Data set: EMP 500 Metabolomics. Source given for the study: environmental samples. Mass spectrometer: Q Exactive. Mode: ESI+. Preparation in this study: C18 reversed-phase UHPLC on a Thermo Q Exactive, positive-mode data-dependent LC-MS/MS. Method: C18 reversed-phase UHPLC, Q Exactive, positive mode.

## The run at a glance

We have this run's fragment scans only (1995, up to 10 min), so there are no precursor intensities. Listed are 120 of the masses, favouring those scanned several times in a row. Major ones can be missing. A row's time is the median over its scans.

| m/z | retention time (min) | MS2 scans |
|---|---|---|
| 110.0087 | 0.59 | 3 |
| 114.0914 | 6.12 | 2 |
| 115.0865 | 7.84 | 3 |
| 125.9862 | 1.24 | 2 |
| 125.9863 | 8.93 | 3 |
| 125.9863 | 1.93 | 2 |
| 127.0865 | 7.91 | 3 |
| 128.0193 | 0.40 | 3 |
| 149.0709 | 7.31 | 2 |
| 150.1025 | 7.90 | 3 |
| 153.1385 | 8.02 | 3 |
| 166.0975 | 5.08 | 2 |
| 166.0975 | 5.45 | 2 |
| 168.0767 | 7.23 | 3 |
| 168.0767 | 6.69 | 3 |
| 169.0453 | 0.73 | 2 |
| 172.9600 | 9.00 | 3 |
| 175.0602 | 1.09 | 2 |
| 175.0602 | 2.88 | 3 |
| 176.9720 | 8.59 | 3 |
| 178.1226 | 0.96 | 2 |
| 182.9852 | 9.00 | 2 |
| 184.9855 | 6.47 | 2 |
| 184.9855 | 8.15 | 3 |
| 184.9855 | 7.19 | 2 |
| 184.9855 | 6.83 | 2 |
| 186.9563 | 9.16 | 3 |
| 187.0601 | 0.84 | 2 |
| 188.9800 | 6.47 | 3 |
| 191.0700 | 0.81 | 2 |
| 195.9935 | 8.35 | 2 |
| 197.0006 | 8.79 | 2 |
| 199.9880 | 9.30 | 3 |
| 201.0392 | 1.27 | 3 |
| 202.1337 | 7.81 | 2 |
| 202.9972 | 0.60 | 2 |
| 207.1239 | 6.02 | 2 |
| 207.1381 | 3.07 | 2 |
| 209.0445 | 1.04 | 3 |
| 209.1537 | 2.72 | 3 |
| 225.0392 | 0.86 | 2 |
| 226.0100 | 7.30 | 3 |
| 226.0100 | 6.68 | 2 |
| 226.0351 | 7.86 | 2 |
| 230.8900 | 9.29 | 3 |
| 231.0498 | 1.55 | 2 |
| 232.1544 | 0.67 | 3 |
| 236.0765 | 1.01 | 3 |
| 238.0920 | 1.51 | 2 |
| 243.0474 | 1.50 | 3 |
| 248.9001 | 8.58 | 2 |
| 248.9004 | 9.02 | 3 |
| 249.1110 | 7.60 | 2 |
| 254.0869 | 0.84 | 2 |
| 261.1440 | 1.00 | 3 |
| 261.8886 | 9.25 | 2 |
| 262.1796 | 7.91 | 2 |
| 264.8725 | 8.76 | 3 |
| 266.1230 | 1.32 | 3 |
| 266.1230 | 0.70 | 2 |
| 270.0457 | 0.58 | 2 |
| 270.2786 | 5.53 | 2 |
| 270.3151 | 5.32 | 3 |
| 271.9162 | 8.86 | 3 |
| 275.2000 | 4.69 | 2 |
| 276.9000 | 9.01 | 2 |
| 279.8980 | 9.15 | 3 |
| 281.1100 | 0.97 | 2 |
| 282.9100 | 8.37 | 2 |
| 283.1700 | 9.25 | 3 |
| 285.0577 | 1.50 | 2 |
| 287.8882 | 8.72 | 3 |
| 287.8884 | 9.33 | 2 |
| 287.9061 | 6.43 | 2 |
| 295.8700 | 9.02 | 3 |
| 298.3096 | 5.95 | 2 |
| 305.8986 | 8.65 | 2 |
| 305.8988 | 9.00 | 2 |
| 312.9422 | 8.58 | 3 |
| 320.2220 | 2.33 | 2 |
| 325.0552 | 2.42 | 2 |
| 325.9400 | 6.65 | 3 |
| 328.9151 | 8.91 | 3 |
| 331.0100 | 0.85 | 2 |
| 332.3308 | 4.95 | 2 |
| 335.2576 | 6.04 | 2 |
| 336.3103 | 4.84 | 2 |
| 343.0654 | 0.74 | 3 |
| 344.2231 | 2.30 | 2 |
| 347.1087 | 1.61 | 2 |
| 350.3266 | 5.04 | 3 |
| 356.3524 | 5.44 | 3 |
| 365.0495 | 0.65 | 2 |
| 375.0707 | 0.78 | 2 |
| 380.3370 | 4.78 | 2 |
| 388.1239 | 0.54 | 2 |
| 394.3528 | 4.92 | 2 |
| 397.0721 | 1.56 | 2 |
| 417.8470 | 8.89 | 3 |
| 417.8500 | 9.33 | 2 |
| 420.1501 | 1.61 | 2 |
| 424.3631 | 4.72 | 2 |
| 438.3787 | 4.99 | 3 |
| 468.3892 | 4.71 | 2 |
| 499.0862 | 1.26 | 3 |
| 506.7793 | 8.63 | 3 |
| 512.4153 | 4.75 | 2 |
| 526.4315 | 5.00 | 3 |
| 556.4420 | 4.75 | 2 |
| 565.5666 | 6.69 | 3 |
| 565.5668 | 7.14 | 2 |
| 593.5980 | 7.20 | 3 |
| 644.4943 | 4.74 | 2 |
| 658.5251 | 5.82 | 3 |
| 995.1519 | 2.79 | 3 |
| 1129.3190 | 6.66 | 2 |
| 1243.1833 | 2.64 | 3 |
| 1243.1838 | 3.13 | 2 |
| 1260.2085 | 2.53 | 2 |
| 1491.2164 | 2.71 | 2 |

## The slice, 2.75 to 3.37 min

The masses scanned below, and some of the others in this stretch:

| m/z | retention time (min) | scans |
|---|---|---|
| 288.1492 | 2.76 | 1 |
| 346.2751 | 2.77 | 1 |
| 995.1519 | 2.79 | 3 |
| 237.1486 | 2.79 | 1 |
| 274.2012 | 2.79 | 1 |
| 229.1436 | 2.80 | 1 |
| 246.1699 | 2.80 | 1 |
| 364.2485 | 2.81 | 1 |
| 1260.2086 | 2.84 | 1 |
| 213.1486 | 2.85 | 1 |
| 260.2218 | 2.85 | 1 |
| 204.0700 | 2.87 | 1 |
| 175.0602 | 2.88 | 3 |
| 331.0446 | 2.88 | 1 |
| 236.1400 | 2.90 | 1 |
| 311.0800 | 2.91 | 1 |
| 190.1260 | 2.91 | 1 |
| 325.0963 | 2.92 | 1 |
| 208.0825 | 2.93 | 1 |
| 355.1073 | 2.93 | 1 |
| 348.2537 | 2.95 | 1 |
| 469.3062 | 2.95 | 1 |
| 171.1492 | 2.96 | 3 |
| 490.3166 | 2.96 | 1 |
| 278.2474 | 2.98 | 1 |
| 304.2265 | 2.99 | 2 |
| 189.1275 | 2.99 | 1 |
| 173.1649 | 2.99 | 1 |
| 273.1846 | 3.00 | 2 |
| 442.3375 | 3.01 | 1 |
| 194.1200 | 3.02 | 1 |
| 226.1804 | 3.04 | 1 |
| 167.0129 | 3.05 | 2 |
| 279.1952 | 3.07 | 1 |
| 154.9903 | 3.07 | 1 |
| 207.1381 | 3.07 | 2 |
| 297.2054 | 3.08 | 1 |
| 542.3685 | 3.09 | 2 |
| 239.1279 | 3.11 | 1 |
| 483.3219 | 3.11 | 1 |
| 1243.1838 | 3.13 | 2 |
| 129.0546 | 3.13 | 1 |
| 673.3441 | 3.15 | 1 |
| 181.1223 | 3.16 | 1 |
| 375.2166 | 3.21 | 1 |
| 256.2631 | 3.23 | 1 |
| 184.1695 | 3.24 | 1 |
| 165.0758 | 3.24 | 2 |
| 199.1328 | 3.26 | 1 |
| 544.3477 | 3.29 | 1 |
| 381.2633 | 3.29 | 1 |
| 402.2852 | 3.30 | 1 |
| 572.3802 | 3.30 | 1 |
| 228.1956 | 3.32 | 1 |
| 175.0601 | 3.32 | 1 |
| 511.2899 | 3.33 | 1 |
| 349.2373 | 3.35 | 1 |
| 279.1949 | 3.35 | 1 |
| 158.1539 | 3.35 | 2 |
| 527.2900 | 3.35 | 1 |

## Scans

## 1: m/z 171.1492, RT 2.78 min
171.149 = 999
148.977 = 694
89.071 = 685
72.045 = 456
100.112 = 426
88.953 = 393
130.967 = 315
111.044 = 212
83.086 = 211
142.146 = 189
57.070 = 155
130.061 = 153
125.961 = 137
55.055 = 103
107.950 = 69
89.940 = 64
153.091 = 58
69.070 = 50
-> Ion C9H19N2O+, likely [M+H]+ of C9H18N2O; structure open.
Ranked candidates for C9H18N2O [M+H]+:
3-Cyclohexyl-1,1-dimethylurea, CN(C)C(=O)NC1CCCCC1 (32%)
1-Cyclohexyl-3-ethylurea, CCNC(=O)NC1CCCCC1 (4%)
not listed (64%)
Assigned peaks:
55.055 C4H7+ (C5H12N2O lost)
57.070 C4H9+ (C5H10N2O lost)
69.070 C5H9+ (C4H10N2O lost)
72.045 C3H6NO+ (C6H13N lost)
83.086 C6H11+ (C3H8N2O lost)
89.071 C3H9N2O+ (C6H10 lost)
100.112 C6H14N+ (C3H5NO lost)
171.149 C9H19N2O+ (precursor)

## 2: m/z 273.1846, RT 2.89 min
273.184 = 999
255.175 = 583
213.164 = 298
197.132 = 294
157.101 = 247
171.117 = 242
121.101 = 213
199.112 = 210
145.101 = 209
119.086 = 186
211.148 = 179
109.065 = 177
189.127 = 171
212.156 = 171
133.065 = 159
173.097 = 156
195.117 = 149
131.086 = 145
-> Ion formula C18H25O2+; adduct and structure open.
Assigned peaks:
109.065 C7H9O+ (C11H16O lost)
119.086 C9H11+ (C9H14O2 lost)
121.101 C9H13+ (C9H12O2 lost)
131.086 C10H11+ (C8H14O2 lost)
133.065 C9H9O+ (C9H16O lost)
145.101 C11H13+ (C7H12O2 lost)
157.101 C12H13+ (C6H12O2 lost)
171.117 C13H15+ (C5H10O2 lost)
173.097 C12H13O+ (C6H12O lost)
189.127 C13H17O+ (C5H8O lost)
195.117 C15H15+
197.132 C15H17+ (C3H8O2 lost)
199.112 C14H15O+ (C4H10O lost)
211.148 C16H19+ (C2H6O2 lost)
212.156 C16H20+•
213.164 C16H21+ (C2H4O2 lost)
255.175 C18H23O+ (H2O lost)
273.184 C18H25O2+ (precursor)

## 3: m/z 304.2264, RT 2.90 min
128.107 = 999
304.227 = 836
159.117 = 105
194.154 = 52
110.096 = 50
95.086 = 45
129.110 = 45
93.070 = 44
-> Ion formula C19H30NO2+; adduct and structure open.
Assigned peaks:
93.070 C7H9+
95.086 C7H11+
110.096 C7H12N+ (C12H18O2 lost)
128.107 C7H14NO+ (C12H16O lost)
159.117 C12H15+ (C7H15NO2 lost)
194.154 C12H20NO+ (C7H10O lost)
304.227 C19H30NO2+ (precursor)

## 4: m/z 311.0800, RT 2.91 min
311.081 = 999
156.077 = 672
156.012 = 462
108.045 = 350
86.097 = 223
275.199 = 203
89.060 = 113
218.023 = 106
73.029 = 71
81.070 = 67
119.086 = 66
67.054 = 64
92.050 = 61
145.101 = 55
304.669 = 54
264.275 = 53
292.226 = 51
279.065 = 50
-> [M+H]+ of C12H14N4O4S: Sulfadimethoxine, COc1cc(NS(=O)(=O)c2ccc(N)cc2)nc(OC)n1, or an isomer much like it. Likely class: Benzene and substituted derivatives.
Ranked candidates for C12H14N4O4S [M+H]+:
Sulfadimethoxine, COc1cc(NS(=O)(=O)c2ccc(N)cc2)nc(OC)n1 (38%)
sulphamoprine, COc1cc(OC)nc(NS(=O)(=O)c2ccc(N)cc2)n1 (15%)
Sulfadoxine, COc1ncnc(NS(=O)(=O)c2ccc(N)cc2)c1OC (8%)
not listed (39%)
Assigned peaks:
67.054 C5H7+
73.029 C3H5O2+
81.070 C6H9+
89.060 C4H9O2+
92.050 C6H6N+
108.045 C6H6NO+
119.086 C9H11+ (C3H4N4O4S lost)
156.012 C6H6NO2S+ (C6H9N3O2 lost)
156.077 C6H10N3O2+ (C6H5NO2S lost)
218.023 C6H8N3O4S+ (C6H7N lost)
311.081 C12H15N4O4S+ (precursor)

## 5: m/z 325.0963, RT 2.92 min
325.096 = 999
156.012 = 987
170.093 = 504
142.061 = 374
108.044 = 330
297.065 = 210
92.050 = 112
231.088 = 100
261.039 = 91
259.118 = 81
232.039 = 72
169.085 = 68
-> Ion C13H17N4O4S+, likely [M+H]+ of C13H16N4O4S; structure open. Likely class: Benzene and substituted derivatives.
Ranked candidates for C13H16N4O4S [M+H]+:
CCOc1nc(NS(=O)(=O)c2ccc(N)cc2)cc(OC)n1 (in silico) (9%)
CCOc1cc(NS(=O)(=O)c2ccc(N)cc2)nc(OC)n1 (in silico) (5%)
CCOc1cc(OC)nc(NS(=O)(=O)c2ccc(N)cc2)n1 (in silico) (3%)
not listed (83%)
Assigned peaks:
92.050 C6H6N+
108.044 C6H6NO+
142.061 C5H8N3O2+ (C8H9NO2S lost)
156.012 C6H6NO2S+ (C7H11N3O2 lost)
170.093 C7H12N3O2+ (C6H5NO2S lost)
231.088 C11H11N4O2+ (C2H6O2S lost)
232.039 C7H10N3O4S+ (C6H7N lost)
259.118 C13H15N4O2+ (H2O2S lost)
297.065 C11H13N4O4S+ (C2H4 lost)
325.096 C13H17N4O4S+ (precursor)

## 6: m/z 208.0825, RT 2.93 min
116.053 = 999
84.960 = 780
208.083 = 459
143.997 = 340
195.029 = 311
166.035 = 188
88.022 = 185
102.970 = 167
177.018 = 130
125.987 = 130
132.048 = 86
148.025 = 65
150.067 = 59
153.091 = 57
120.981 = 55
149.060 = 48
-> Ion C8H18NOS2+, likely [M+H]+ of C8H17NOS2; structure open. Much of the strong signal is not assigned to this ion.

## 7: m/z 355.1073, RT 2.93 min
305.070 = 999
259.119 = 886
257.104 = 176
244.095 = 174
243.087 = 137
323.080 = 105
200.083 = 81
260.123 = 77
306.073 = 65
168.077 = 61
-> Ion C14H19N4O5S+, likely [M+H]+ of C14H18N4O5S; structure open.
Assigned peaks:
168.077 C7H10N3O2+ (C7H9NO3S lost)
200.083 C11H10N3O+ (C3H9NO4S lost)
243.087 C12H11N4O2+
244.095 C12H12N4O2+•
257.104 C13H13N4O2+
259.119 C13H15N4O2+ (CH4O3S lost)
305.070 C13H13N4O3S+
323.080 C13H15N4O4S+ (CH4O lost)

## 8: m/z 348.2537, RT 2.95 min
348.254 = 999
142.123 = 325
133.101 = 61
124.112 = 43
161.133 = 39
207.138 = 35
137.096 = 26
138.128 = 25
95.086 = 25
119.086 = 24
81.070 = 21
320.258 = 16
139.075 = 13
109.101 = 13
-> Ion formula C21H34NO3+; adduct and structure open.
Assigned peaks:
81.070 C6H9+
95.086 C7H11+
109.101 C8H13+
119.086 C9H11+
124.112 C8H14N+
133.101 C10H13+
137.096 C9H13O+
138.128 C9H16N+
139.075 C8H11O2+
142.123 C8H16NO+
161.133 C12H17+ (C9H17NO3 lost)
207.138 C13H19O2+ (C8H15NO lost)
320.258 C20H34NO2+ (CO lost)
348.254 C21H34NO3+ (precursor)

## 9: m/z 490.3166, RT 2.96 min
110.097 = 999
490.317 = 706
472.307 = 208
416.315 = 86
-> Ion formula C28H44NO6+; adduct and structure open.
Assigned peaks:
110.097 C7H12N+
416.315 C26H42NO3+ (C2H2O3 lost)
472.307 C28H42NO5+ (H2O lost)
490.317 C28H44NO6+ (precursor)

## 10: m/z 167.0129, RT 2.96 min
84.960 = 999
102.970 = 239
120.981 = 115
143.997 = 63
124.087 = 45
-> Reads as inorganic or metal-containing ion.

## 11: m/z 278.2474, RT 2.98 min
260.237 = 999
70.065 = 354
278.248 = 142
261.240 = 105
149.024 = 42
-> Ion C18H32NO+, likely [M+H]+ of C18H31NO; structure open.
Ranked candidates for C18H31NO [M+H]+:
Lepadin B, CCCCC=CC=CC1CCCC2NC(C)C(O)CC12 (21%)
CC(C=C1CN2CCCC2C(C)(O)C1)C1CCCCC1 (7%)
CCC=CC1C=CC2CCCC2C1CCC(O)C(C)N (7%)
not listed (65%)
Assigned peaks:
70.065 C4H8N+
260.237 C18H30N+ (H2O lost)
278.248 C18H32NO+ (precursor)

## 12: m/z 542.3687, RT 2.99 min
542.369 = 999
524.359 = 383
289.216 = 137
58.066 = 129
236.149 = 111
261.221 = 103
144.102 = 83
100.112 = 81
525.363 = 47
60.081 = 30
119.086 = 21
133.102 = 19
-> Ion formula probably C29H52NO8+.
Assigned peaks:
58.066 C3H8N+
60.081 C3H10N+
100.112 C6H14N+
119.086 C9H11+
133.102 C10H13+
144.102 C7H14NO2+
236.149 C10H22NO5+
261.221 C18H29O+
289.216 C19H29O2+
524.359 C29H50NO7+ (H2O lost)
542.369 C29H52NO8+ (precursor)

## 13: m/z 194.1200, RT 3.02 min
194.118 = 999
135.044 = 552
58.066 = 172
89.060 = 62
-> Ion C11H16NO2+, likely [M+H]+ of C11H15NO2; structure open.
Ranked candidates for C11H15NO2 [M+H]+:
Butyl 4-aminobenzoate, CCCCOC(=O)c1ccc(N)cc1 (20%)
pentyl pyridine-4-carboxylate, CCCCCOC(=O)c1ccncc1 (4%)
not listed (76%)
Assigned peaks:
58.066 C3H8N+ (C8H8O2 lost)
135.044 C8H7O2+ (C3H9N lost)
194.118 C11H16NO2+ (precursor)

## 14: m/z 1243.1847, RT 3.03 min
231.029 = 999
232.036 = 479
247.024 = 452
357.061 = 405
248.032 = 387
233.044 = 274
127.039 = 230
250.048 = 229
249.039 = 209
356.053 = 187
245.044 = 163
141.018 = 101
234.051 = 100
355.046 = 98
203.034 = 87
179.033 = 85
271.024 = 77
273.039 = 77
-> Ion C60H43O30+, likely [M+H]+ of C60H42O30; structure open. Likely class: Tannins.
Assigned peaks:
127.039 C6H7O3+
141.018 C6H5O4+
179.033 C9H7O4+
203.034 C11H7O4+
231.029 C12H7O5+
232.036 C12H8O5+•
233.044 C12H9O5+
234.051 C12H10O5+•
245.044 C13H9O5+
247.024 C12H7O6+
248.032 C12H8O6+•
249.039 C12H9O6+
250.048 C12H10O6+•
273.039 C14H9O6+
355.046 C18H11O8+
356.053 C18H12O8+•
357.061 C18H13O8+

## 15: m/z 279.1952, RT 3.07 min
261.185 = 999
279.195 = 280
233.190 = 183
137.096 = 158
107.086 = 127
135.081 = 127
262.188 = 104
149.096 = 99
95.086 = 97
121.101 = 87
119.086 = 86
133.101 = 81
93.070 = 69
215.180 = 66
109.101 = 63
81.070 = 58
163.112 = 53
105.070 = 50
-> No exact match. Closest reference: FA 18:2;O3 ([M+H-2H2O]+ 293.2111), shifted by -14.0157 (-CH2). 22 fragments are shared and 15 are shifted. Ion formula C17H27O3+. Treat the relationship as a lead only.
Assigned peaks:
81.070 C6H9+ (C11H18O3 lost)
93.070 C7H9+ (C10H18O3 lost)
95.086 C7H11+ (C10H16O3 lost)
105.070 C8H9+ (C9H18O3 lost)
107.086 C8H11+ (C9H16O3 lost)
109.101 C8H13+ (C9H14O3 lost)
119.086 C9H11+ (C8H16O3 lost)
121.101 C9H13+ (C8H14O3 lost)
133.101 C10H13+ (C7H14O3 lost)
135.081 C9H11O+ (C8H16O2 lost)
137.096 C9H13O+ (C8H14O2 lost)
149.096 C10H13O+ (C7H14O2 lost)
163.112 C11H15O+ (C6H12O2 lost)
215.180 C16H23+ (CH2O2 + H2O lost)
233.190 C16H25O+ (CH2O2 lost)
261.185 C17H25O2+ (H2O lost)
279.195 C17H27O3+ (precursor)

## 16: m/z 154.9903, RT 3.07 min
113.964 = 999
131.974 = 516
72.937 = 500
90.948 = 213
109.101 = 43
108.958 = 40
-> Reads as inorganic or metal-containing ion.

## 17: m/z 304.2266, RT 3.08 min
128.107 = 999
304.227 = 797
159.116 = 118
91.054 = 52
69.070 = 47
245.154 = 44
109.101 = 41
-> Ion formula C19H30NO2+; adduct and structure open.
Assigned peaks:
69.070 C5H9+
91.054 C7H7+
109.101 C8H13+ (C11H17NO2 lost)
128.107 C7H14NO+ (C12H16O lost)
159.116 C12H15+ (C7H15NO2 lost)
245.154 C16H21O2+ (C3H9N lost)
304.227 C19H30NO2+ (precursor)

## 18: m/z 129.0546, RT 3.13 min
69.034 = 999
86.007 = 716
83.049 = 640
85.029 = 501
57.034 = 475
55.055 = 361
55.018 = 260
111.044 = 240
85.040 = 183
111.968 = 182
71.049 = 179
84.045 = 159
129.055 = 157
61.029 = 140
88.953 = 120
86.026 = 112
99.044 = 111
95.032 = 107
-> Ion formula C6H9O3+; adduct and structure open. May be an in-source fragment.
Assigned peaks:
55.018 C3H3O+ (C3H6O2 lost)
55.055 C4H7+ (C2H2O3 lost)
57.034 C3H5O+ (C3H4O2 lost)
61.029 C2H5O2+ (C4H4O lost)
69.034 C4H5O+ (C2H4O2 lost)
71.049 C4H7O+ (C2H2O2 lost)
83.049 C5H7O+ (CH2O2 lost)
85.029 C4H5O2+ (C2H4O lost)
99.044 C5H7O2+ (CH2O lost)
111.044 C6H7O2+ (H2O lost)
129.055 C6H9O3+ (precursor)

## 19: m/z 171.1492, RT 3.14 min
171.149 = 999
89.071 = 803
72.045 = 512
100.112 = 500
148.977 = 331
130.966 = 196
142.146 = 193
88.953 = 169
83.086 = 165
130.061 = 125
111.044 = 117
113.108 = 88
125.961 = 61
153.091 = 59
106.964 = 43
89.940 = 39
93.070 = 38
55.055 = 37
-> Ion C9H19N2O+, likely [M+H]+ of C9H18N2O; structure open.
Ranked candidates for C9H18N2O [M+H]+:
3-Cyclohexyl-1,1-dimethylurea, CN(C)C(=O)NC1CCCCC1 (32%)
1-Cyclohexyl-3-ethylurea, CCNC(=O)NC1CCCCC1 (4%)
not listed (64%)
Assigned peaks:
55.055 C4H7+ (C5H12N2O lost)
72.045 C3H6NO+ (C6H13N lost)
83.086 C6H11+ (C3H8N2O lost)
89.071 C3H9N2O+ (C6H10 lost)
93.070 C7H9+
100.112 C6H14N+ (C3H5NO lost)
113.108 C6H13N2+ (C3H6O lost)
171.149 C9H19N2O+ (precursor)

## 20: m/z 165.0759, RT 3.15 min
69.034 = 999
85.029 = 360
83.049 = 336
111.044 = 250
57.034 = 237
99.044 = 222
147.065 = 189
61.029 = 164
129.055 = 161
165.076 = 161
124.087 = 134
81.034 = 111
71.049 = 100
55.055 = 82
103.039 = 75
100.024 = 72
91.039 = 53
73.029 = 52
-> Ion formula C6H13O5+; adduct and structure open. Likely class: Organooxygen compounds.
Assigned peaks:
55.055 C4H7+ (C2H6O5 lost)
57.034 C3H5O+ (C3H8O4 lost)
61.029 C2H5O2+ (C4H8O3 lost)
69.034 C4H5O+
71.049 C4H7O+ (C2H6O4 lost)
73.029 C3H5O2+ (C3H8O3 lost)
81.034 C5H5O+
83.049 C5H7O+
85.029 C4H5O2+
91.039 C3H7O3+ (C3H6O2 lost)
99.044 C5H7O2+
103.039 C4H7O3+ (C2H6O2 lost)
111.044 C6H7O2+ (3 H2O lost)
129.055 C6H9O3+ (2 H2O lost)
147.065 C6H11O4+ (H2O lost)
165.076 C6H13O5+ (precursor)

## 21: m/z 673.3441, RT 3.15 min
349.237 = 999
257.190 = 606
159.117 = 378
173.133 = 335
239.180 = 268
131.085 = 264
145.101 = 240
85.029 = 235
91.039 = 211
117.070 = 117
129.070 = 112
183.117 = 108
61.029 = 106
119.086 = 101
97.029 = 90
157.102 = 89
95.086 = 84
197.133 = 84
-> Ion formula C33H53O14+; adduct and structure open.
Assigned peaks:
61.029 C2H5O2+
85.029 C4H5O2+
91.039 C3H7O3+
95.086 C7H11+
97.029 C5H5O2+
117.070 C9H9+
119.086 C9H11+
129.070 C10H9+
131.085 C10H11+
145.101 C11H13+
157.102 C12H13+
159.117 C12H15+
173.133 C13H17+
183.117 C14H15+
197.133 C15H17+
239.180 C18H23+
257.190 C18H25O+
349.237 C21H33O4+

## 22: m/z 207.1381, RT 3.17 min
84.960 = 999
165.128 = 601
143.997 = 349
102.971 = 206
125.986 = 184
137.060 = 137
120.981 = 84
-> Ion formula probably C13H19O2+. A better scan would help confirm this. Much of the strong signal is not assigned to this ion.

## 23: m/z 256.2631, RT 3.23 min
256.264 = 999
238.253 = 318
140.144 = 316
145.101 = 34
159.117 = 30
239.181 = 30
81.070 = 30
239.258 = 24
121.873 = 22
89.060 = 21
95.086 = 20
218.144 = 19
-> Ion C16H34NO+, likely [M+H]+ of C16H33NO; structure open.
Ranked candidates for C16H33NO [M+H]+:
CC(C)CCC(C)NCC1(O)CCC(C)(C)CC1 (12%)
not listed (88%)
Assigned peaks:
81.070 C6H9+
95.086 C7H11+
140.144 C9H18N+ (C7H16O lost)
238.253 C16H32N+ (H2O lost)
256.264 C16H34NO+ (precursor)

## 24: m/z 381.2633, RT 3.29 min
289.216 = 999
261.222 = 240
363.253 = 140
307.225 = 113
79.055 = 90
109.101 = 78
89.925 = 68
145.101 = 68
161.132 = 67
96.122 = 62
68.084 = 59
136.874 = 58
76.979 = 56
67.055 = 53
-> Ion formula C22H37O5+; adduct and structure open.
Assigned peaks:
67.055 C5H7+
79.055 C6H7+
109.101 C8H13+
145.101 C11H13+
161.132 C12H17+
261.222 C18H29O+ (C4H8O4 lost)
289.216 C19H29O2+ (C3H8O3 lost)
307.225 C19H31O3+ (C3H6O2 lost)
363.253 C22H35O4+ (H2O lost)

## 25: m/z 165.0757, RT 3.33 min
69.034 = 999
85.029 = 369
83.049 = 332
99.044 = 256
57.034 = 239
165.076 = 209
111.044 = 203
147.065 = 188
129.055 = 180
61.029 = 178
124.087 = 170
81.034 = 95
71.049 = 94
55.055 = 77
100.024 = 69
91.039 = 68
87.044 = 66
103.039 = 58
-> Ion formula C6H13O5+; adduct and structure open. Likely class: Organooxygen compounds.
Assigned peaks:
55.055 C4H7+ (C2H6O5 lost)
57.034 C3H5O+ (C3H8O4 lost)
61.029 C2H5O2+ (C4H8O3 lost)
69.034 C4H5O+
71.049 C4H7O+ (C2H6O4 lost)
81.034 C5H5O+
83.049 C5H7O+
85.029 C4H5O2+
87.044 C4H7O2+ (C2H6O3 lost)
91.039 C3H7O3+ (C3H6O2 lost)
99.044 C5H7O2+
103.039 C4H7O3+ (C2H6O2 lost)
111.044 C6H7O2+ (3 H2O lost)
129.055 C6H9O3+ (2 H2O lost)
147.065 C6H11O4+ (H2O lost)
165.076 C6H13O5+ (precursor)

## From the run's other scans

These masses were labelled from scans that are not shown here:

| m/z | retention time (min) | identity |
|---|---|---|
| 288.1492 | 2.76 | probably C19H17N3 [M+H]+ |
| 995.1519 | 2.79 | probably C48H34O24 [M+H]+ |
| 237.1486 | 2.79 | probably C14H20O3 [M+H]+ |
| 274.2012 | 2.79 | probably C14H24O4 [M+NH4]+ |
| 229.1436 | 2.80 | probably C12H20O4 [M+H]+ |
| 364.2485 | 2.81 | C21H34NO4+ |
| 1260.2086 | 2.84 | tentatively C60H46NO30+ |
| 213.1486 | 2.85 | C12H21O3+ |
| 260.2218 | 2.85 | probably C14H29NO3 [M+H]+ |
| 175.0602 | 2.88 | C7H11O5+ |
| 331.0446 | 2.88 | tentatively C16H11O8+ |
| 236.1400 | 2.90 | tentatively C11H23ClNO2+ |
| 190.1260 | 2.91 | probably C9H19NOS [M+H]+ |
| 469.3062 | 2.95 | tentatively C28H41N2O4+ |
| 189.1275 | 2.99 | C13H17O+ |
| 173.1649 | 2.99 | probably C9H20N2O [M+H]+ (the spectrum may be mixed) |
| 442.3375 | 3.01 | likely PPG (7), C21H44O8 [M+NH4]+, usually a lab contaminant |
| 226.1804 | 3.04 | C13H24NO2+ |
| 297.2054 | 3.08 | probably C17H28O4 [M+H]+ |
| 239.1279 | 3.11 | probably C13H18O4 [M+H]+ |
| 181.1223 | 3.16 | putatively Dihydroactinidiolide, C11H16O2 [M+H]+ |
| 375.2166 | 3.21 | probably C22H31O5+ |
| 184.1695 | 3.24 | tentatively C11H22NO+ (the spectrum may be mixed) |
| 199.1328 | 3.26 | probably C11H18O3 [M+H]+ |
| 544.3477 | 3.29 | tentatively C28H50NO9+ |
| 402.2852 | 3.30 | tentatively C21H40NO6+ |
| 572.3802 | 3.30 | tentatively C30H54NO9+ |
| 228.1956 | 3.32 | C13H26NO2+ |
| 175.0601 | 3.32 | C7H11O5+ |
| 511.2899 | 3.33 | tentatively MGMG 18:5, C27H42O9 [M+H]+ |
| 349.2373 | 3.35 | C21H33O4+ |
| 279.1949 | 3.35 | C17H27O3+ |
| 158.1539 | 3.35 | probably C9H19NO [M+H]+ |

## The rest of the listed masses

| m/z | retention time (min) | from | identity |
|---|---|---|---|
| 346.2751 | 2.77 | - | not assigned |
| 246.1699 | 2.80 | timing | probably [M+NH4]+ of the molecule that gives 229.1436 (C12H20O4) |
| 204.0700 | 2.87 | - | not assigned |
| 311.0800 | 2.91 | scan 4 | Sulfadimethoxine or an isomer, C12H14N4O4S [M+H]+, often an added standard |
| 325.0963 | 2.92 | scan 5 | probably C13H16N4O4S [M+H]+ |
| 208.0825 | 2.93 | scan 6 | probably C8H17NOS2 [M+H]+ (the spectrum may be mixed) |
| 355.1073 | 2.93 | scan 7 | probably C14H18N4O5S [M+H]+ |
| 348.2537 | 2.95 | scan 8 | C21H34NO3+ |
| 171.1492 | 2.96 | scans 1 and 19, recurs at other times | probably C9H18N2O [M+H]+ (perhaps background, or a peak's tail) |
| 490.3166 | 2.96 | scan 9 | C28H44NO6+ |
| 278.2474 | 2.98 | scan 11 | probably C18H31NO [M+H]+ |
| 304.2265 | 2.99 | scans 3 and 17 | C19H30NO2+ |
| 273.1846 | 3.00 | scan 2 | C18H25O2+ |
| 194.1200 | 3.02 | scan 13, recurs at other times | probably C11H15NO2 [M+H]+ (perhaps background, or a peak's tail) |
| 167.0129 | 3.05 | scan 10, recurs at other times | probably an inorganic or metal-containing ion (perhaps background, or a peak's tail) |
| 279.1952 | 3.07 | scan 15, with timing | probably [M+H-H2O]+ of the molecule that gives 297.2054 (C17H28O4) |
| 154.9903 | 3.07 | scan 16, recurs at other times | probably an inorganic or metal-containing ion (perhaps background, or a peak's tail) |
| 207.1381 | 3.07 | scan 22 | tentatively C13H19O2+ (the spectrum may be mixed) |
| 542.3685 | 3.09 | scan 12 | tentatively C29H52NO8+ |
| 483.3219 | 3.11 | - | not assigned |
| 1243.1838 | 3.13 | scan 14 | probably C60H42O30 [M+H]+ |
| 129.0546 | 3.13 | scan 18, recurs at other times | C6H9O3+ (perhaps background, or a peak's tail) |
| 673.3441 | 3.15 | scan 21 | C33H53O14+ |
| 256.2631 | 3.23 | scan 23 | probably C16H33NO [M+H]+ |
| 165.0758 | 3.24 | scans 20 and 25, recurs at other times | C6H13O5+ (perhaps background, or a peak's tail) |
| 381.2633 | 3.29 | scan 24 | C22H37O5+ |
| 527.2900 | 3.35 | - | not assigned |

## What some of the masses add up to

- At 2.80 min, 2 masses probably come from one molecule, C12H20O4: 229.1436 [M+H]+ and 246.1699 [M+NH4]+.
- At 3.08 min, 2 masses probably come from one molecule, C17H28O4: 297.2054 [M+H]+ and 279.1952 [M+H-H2O]+.